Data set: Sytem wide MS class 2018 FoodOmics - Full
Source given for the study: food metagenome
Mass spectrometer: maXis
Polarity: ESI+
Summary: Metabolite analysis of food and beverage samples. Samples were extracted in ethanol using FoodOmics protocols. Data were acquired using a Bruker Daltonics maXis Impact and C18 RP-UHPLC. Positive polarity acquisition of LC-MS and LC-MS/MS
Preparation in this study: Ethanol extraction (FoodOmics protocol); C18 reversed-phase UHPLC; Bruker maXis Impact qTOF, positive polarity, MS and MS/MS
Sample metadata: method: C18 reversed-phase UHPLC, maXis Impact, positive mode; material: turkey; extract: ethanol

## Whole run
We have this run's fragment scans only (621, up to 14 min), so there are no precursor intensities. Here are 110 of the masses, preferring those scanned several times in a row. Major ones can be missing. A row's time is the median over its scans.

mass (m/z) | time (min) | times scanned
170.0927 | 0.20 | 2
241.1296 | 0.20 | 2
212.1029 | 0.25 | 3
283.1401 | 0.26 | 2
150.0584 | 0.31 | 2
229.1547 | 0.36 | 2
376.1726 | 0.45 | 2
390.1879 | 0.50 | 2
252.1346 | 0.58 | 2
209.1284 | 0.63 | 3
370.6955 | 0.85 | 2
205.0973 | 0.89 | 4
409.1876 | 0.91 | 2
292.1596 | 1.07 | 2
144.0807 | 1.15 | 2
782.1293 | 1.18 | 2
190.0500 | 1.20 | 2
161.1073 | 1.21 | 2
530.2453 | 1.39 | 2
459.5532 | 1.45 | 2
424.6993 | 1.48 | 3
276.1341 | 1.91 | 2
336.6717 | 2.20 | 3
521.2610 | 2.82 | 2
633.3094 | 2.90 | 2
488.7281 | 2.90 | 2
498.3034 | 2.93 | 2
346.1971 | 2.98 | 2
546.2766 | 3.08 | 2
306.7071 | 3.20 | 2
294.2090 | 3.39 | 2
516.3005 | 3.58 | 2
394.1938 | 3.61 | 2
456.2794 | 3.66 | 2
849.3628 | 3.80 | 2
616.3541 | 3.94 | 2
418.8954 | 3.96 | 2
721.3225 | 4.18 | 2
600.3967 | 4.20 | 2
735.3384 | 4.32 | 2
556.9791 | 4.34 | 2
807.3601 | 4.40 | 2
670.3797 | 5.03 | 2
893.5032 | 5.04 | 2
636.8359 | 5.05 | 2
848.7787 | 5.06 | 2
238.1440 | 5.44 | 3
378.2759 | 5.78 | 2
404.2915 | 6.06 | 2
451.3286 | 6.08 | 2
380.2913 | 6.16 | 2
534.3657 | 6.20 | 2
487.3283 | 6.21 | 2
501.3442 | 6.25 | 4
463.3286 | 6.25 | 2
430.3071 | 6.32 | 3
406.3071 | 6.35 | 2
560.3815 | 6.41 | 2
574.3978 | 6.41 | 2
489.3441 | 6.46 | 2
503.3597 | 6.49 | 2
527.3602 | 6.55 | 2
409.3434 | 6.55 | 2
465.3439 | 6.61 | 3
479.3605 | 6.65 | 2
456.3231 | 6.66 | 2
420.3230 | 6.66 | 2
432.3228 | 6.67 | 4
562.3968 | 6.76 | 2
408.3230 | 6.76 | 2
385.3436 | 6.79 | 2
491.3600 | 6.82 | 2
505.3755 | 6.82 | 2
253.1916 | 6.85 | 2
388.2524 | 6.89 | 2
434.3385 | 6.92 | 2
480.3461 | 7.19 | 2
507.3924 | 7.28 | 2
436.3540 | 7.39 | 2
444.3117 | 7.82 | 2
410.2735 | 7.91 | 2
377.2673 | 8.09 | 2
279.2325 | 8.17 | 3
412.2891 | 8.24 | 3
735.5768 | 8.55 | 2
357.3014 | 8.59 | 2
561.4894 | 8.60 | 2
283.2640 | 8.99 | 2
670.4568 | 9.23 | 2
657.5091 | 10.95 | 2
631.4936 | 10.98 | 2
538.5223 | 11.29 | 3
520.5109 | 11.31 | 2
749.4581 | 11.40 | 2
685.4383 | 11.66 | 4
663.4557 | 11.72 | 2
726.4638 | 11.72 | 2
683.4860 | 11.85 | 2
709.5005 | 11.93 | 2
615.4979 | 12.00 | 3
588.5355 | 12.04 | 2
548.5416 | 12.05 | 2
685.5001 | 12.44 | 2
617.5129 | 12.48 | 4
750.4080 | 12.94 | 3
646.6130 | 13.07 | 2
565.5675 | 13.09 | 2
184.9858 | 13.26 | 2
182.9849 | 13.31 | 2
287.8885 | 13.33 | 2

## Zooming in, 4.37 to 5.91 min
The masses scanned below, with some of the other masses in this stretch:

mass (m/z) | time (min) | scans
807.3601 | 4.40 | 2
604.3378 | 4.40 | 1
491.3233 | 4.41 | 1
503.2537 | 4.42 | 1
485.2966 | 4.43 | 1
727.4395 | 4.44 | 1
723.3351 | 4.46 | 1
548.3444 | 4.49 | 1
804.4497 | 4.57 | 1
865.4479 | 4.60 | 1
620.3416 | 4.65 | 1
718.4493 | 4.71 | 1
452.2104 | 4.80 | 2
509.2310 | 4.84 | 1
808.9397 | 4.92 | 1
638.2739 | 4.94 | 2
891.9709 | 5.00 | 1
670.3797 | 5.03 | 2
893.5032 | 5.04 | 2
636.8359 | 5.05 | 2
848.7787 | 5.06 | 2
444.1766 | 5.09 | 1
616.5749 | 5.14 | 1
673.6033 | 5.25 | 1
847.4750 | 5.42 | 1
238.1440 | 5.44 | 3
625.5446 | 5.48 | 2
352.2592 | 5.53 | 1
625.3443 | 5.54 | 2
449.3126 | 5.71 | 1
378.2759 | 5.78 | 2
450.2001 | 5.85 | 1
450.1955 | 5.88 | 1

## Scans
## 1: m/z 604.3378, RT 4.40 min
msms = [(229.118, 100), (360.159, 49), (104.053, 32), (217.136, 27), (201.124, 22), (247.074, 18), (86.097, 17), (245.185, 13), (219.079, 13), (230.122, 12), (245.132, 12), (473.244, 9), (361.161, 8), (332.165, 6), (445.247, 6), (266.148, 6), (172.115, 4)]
Ion C27H50N5O8S+, likely [M+H]+ of C27H49N5O8S; structure open.
Peaks:
  m/z 86.097 C5H12N+
  m/z 104.053 C4H10NS+
  m/z 201.124 C9H17N2O3+
  m/z 217.136 C10H21N2OS+
  m/z 229.118 C10H17N2O4+
  m/z 247.074 C9H15N2O4S+
  m/z 360.159 C15H26N3O5S+
  m/z 473.244 C21H37N4O6S+

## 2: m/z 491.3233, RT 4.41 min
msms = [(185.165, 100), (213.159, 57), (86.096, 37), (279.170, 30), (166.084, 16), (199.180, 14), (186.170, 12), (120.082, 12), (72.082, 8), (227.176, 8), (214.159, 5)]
[M+H]+ of C26H42N4O5; a weak lead is CC(C)CC(N)C(=O)NC(CC(C)C)C(=O)NC(C(=O)NC(Cc1ccccc1)C(=O)O)C(C)C or something close to it. Class: Polypeptides.
Peaks:
  m/z 72.082 C4H10N+
  m/z 86.096 C5H12N+
  m/z 185.165 C10H21N2O+
  m/z 199.180 C11H23N2O+
  m/z 213.159 C11H21N2O2+
  m/z 214.159 C15H20N+
  m/z 227.176 C12H23N2O2+
  m/z 279.170 C15H23N2O3+

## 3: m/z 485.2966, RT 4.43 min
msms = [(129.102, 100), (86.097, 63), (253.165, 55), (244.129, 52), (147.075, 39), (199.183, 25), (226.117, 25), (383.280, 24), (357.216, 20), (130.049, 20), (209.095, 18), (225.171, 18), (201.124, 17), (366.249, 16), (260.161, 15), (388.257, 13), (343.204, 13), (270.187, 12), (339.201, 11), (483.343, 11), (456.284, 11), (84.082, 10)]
By mass alone: 86.097 C5H12N+.

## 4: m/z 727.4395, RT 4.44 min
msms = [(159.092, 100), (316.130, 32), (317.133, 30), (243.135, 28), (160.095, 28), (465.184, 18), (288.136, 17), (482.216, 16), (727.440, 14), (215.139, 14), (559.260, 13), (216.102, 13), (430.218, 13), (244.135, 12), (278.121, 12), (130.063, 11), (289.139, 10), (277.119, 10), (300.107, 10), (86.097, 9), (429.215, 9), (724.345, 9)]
By mass alone: 159.092 C10H11N2+, 86.097 C5H12N+.

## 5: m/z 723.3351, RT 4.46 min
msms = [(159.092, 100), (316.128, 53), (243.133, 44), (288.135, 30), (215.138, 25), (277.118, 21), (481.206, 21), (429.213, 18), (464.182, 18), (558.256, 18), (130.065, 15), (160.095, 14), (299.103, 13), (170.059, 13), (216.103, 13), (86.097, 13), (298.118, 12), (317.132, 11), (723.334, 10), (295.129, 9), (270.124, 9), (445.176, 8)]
Ion C36H47N6O10+, likely [M+H]+ of C36H46N6O10; structure open.
Peaks:
  m/z 86.097 C5H12N+
  m/z 130.065 C9H8N+
  m/z 159.092 C10H11N2+
  m/z 170.059 C9H6N4+•
  m/z 215.138 C10H19N2O3+
  m/z 216.103 C13H14NO2+
  m/z 243.133 C9H17N5O3+•
  m/z 270.124 C15H16N3O2+
  m/z 277.118 C14H17N2O4+
  m/z 288.135 C15H18N3O3+
  m/z 445.176 C26H25N2O5+
  m/z 464.182 C25H26N3O6+
  m/z 558.256 C27H36N5O8+
  m/z 723.334 C36H47N6O10+ (precursor)
Chance of each structure for C36H46N6O10 [M+H]+:
  0.45 CCC(C)C(N)C(=O)NC(CCC(=O)O)C(=O)NC(Cc1c[nH]c2ccccc12)C(=O)NC(CCC(=O)O)C(=O)NC(Cc1ccccc1)C(=O)O
  0.03 CC(C)CC(N)C(=O)NC(CCC(=O)O)C(=O)NC(Cc1c[nH]c2ccccc12)C(=O)NC(CCC(=O)O)C(=O)NC(Cc1ccccc1)C(=O)O (in silico)
  0.52 other

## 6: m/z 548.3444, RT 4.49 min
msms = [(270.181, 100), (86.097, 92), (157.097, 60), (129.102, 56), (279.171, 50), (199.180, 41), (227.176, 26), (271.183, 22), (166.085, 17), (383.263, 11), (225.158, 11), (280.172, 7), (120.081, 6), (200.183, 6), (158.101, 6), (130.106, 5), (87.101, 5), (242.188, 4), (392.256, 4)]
Ion C28H46N5O6+, likely [M+H]+ of C28H45N5O6; structure open.
Peaks:
  m/z 86.097 C5H12N+
  m/z 120.081 C8H10N+
  m/z 129.102 C6H13N2O+
  m/z 157.097 C7H13N2O2+
  m/z 166.085 C7H10N4O+•
  m/z 199.180 C11H23N2O+
  m/z 225.158 C10H19N5O+•
  m/z 227.176 C12H23N2O2+
  m/z 242.188 C12H24N3O2+
  m/z 270.181 C13H24N3O3+
  m/z 279.171 C15H23N2O3+
  m/z 392.256 C21H34N3O4+

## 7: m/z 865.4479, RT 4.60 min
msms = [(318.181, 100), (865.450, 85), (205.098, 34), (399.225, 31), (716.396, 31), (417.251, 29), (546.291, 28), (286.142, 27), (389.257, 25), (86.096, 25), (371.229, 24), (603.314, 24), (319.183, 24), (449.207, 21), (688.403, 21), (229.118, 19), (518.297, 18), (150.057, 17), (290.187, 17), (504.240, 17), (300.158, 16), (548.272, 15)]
By mass alone: 86.096 C5H12N+.

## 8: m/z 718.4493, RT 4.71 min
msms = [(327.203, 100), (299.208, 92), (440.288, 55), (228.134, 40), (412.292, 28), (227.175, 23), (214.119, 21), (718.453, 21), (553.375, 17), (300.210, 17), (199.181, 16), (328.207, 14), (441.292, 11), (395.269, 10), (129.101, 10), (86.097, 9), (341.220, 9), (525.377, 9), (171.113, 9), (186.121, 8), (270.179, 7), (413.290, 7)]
Ion C36H60N7O8+, likely [M+H]+ of C36H59N7O8; structure open. Class: Polypeptides.
Peaks:
  m/z 86.097 C5H12N+
  m/z 171.113 C8H15N2O2+
  m/z 199.181 C11H23N2O+
  m/z 214.119 C9H16N3O3+
  m/z 228.134 C10H18N3O3+
  m/z 270.179 C8H24N5O5+
  m/z 299.208 C14H27N4O3+
  m/z 395.269 C25H35N2O2+
  m/z 440.288 C21H38N5O5+
  m/z 718.453 C36H60N7O8+ (precursor)

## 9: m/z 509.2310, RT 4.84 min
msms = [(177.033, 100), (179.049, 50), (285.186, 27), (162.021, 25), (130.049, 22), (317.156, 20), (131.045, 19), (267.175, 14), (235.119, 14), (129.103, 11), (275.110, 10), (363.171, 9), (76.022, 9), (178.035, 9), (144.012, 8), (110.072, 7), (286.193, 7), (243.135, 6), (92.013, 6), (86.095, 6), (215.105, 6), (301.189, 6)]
By mass alone: 130.049 C5H8NO3+, 129.103 C6H13N2O+.

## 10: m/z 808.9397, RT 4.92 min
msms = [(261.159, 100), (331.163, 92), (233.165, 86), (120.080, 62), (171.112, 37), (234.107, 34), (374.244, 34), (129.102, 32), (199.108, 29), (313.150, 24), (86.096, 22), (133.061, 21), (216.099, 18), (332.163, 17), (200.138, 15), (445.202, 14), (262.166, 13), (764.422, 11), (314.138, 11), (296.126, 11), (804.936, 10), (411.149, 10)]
By mass alone: 120.080 C8H10N+, 86.096 C5H12N+.

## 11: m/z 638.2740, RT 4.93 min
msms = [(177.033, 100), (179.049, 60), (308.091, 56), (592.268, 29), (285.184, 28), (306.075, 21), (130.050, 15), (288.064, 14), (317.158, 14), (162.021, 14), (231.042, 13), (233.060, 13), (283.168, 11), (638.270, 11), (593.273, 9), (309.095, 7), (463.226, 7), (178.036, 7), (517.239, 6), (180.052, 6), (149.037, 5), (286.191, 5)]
Losses from the precursor: CH2O2 to 592.268. By mass alone: 130.050 C5H8NO3+.

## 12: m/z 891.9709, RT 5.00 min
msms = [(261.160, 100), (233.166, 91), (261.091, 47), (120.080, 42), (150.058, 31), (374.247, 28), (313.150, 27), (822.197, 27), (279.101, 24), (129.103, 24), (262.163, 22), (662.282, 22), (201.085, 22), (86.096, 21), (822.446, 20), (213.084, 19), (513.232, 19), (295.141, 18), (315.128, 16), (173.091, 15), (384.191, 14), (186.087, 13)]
By mass alone: 129.103 C6H13N2O+, 120.080 C8H10N+, 86.096 C5H12N+.

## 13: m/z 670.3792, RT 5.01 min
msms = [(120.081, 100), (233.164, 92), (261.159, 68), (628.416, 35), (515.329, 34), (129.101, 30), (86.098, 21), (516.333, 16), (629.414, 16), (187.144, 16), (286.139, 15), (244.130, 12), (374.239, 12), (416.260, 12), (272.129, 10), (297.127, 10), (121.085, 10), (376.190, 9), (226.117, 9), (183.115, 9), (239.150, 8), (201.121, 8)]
By mass alone: 120.081 C8H10N+.

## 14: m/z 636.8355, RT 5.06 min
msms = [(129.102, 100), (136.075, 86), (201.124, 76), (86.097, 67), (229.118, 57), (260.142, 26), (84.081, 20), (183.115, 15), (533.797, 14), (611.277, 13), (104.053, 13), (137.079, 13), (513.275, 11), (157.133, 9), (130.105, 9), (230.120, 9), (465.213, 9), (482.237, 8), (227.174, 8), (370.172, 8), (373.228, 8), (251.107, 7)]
By mass alone: 86.097 C5H12N+, 84.081 C5H10N+.

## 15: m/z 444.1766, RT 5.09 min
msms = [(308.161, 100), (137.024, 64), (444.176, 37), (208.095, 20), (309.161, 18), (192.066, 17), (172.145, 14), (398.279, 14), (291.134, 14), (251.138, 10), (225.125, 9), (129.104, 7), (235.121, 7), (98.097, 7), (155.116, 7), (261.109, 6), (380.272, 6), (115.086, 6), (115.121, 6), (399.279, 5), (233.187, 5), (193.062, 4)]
[M+H]+ of C22H25N3O7, probably Photobactin, CC1OC(c2cccc(O)c2O)=NC1C(=O)NCCCCNC(=O)c1cccc(O)c1O. Class: Benzene and substituted derivatives.
Peaks:
  m/z 98.097 C6H12N+
  m/z 137.024 C7H5O3+ (*C(=O)c1cccc(O)c1O)
  m/z 172.145 C8H18N3O+
  m/z 192.066 C10H10NO3+
  m/z 225.125 C11H17N2O3+ (*NCCCCNC(=O)c1cccc(O)c1O)
  m/z 261.109 C10H17N2O6+
  m/z 291.134 C15H19N2O4+ (*CCCCNC(=O)C1N=C(c2cccc(O)c2O)OC1C)
  m/z 308.161 C15H22N3O4+ (*NCCCCNC(=O)C1N=C(c2cccc(O)c2O)OC1C)
  m/z 444.176 C22H26N3O7+ (precursor)
Chance of each structure for C22H25N3O7 [M+H]+:
  0.74 Photobactin, CC1OC(c2cccc(O)c2O)=NC1C(=O)NCCCCNC(=O)c1cccc(O)c1O
  0.26 other

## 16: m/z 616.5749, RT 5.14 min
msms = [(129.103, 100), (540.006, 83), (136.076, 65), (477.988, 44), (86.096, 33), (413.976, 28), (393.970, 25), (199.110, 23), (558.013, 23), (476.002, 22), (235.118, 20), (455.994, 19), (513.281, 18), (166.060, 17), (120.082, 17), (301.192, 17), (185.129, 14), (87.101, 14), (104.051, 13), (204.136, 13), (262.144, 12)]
By mass alone: 136.076 C8H10NO+, 129.103 C6H13N2O+, 86.096 C5H12N+.

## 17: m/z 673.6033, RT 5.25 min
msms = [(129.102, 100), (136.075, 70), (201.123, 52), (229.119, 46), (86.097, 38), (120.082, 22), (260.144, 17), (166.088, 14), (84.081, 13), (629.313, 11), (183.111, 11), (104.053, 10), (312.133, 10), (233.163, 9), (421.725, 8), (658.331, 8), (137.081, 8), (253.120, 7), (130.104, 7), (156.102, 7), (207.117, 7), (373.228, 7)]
By mass alone: 120.082 C8H10N+, 86.097 C5H12N+, 84.081 C5H10N+.

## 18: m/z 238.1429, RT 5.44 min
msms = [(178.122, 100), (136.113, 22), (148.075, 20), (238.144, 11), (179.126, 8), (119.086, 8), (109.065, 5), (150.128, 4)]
Ion C13H20NO3+, likely [M+H]+ of C13H19NO3; structure open.
Peaks:
  m/z 109.065 C7H9O+
  m/z 119.086 C9H11+
  m/z 136.113 C9H14N+
  m/z 148.075 C9H10NO+
  m/z 150.128 C10H16N+
  m/z 178.122 C11H16NO+
  m/z 238.144 C13H20NO3+ (precursor)

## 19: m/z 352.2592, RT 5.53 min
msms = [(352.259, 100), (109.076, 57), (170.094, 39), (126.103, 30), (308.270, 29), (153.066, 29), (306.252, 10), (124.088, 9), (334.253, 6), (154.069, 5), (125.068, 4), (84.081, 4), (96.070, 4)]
Ion C19H34N3O3+, likely [M+H]+ of C19H33N3O3; structure open. Class: Carboxylic acids and derivatives.
Peaks:
  m/z 84.081 C5H10N+
  m/z 109.076 C6H9N2+
  m/z 124.088 C6H10N3+
  m/z 126.103 C6H12N3+
  m/z 153.066 C7H9N2O2+
  m/z 308.270 C18H34N3O+
  m/z 352.259 C19H34N3O3+ (precursor)
Chance of each structure for C19H33N3O3 [M+H]+:
  0.21 CCCCCCCCCCCC(=O)NC(Cc1cncn1C)C(=O)O (in silico)
  0.79 other

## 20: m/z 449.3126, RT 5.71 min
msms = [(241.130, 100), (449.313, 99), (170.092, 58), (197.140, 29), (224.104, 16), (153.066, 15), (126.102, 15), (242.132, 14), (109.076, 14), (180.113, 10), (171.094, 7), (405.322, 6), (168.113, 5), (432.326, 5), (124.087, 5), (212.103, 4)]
By mass alone: 170.092 C7H12N3O2+, 168.113 C8H14N3O+, 109.076 C6H9N2+. Formula candidates: C24H41N4O4+ 0.44.

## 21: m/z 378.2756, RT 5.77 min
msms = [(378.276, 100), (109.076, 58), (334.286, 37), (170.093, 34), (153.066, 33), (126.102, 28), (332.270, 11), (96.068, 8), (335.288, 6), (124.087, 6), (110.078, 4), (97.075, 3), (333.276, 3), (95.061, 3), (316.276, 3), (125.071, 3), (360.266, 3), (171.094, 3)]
Ion C21H36N3O3+, likely [M+H]+ of C21H35N3O3; structure open. Class: Carboxylic acids and derivatives.
Peaks:
  m/z 95.061 C5H7N2+
  m/z 109.076 C6H9N2+
  m/z 124.087 C6H10N3+
  m/z 125.071 C6H9N2O+
  m/z 126.102 C6H12N3+
  m/z 153.066 C7H9N2O2+
  m/z 170.093 C7H12N3O2+
  m/z 316.276 C20H34N3+
  m/z 332.270 C20H34N3O+
  m/z 334.286 C20H36N3O+
  m/z 360.266 C21H34N3O2+
  m/z 378.276 C21H36N3O3+ (precursor)

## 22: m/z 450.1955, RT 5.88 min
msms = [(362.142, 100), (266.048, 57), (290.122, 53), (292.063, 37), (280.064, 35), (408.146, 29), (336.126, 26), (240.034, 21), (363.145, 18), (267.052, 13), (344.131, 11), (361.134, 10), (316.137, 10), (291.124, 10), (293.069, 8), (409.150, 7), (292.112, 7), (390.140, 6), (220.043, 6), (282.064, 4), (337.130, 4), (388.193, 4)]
Best ion formula, uncertain: C23H32NO6S+.
Peaks:
  m/z 220.043 C11H10NO2S+
  m/z 266.048 C12H12NO4S+
  m/z 280.064 C13H14NO4S+
  m/z 290.122 C16H20NO2S+
  m/z 292.063 C14H14NO4S+
  m/z 316.137 C18H22NO2S+
  m/z 336.126 C17H22NO4S+
  m/z 344.131 C19H22NO3S+
  m/z 361.134 C19H23NO4S+•
  m/z 362.142 C19H24NO4S+
  m/z 388.193 C22H30NO3S+
  m/z 390.140 C20H24NO5S+
  m/z 408.146 C20H26NO6S+

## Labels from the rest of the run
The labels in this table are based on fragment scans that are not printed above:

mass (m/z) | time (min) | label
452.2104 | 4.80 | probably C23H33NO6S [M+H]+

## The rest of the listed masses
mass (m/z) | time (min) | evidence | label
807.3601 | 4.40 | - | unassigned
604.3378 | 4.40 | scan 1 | probably C27H49N5O8S [M+H]+
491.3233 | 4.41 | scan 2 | tentatively CC(C)CC(N)C(=O)NC(CC(C)C)C(=O)NC(C(=O)NC(Cc1ccccc1)C(=O)O)C(C)C or an isomer, C26H42N4O5 [M+H]+
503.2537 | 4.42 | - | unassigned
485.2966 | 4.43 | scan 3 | unassigned
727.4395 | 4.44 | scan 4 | unassigned
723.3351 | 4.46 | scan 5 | probably C36H46N6O10 [M+H]+
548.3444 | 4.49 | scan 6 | probably C28H45N5O6 [M+H]+
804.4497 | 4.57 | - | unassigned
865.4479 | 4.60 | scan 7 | unassigned
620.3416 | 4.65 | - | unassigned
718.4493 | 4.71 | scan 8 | probably C36H59N7O8 [M+H]+
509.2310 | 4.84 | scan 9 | unassigned
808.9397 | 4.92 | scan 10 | unassigned
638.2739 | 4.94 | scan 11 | unassigned
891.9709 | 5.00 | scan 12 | unassigned
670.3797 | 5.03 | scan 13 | unassigned
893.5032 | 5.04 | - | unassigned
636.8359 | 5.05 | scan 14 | unassigned
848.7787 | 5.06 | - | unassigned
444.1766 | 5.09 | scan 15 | likely Photobactin, C22H25N3O7 [M+H]+
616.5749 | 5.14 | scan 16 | unassigned
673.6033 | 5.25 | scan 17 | unassigned
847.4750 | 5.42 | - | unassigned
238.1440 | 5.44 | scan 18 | probably C13H19NO3 [M+H]+
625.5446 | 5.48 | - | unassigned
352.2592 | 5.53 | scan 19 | probably C19H33N3O3 [M+H]+
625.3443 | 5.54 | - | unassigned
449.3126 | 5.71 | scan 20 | unassigned
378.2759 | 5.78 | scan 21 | probably C21H35N3O3 [M+H]+
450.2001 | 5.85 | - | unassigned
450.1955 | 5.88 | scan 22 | tentatively C23H32NO6S+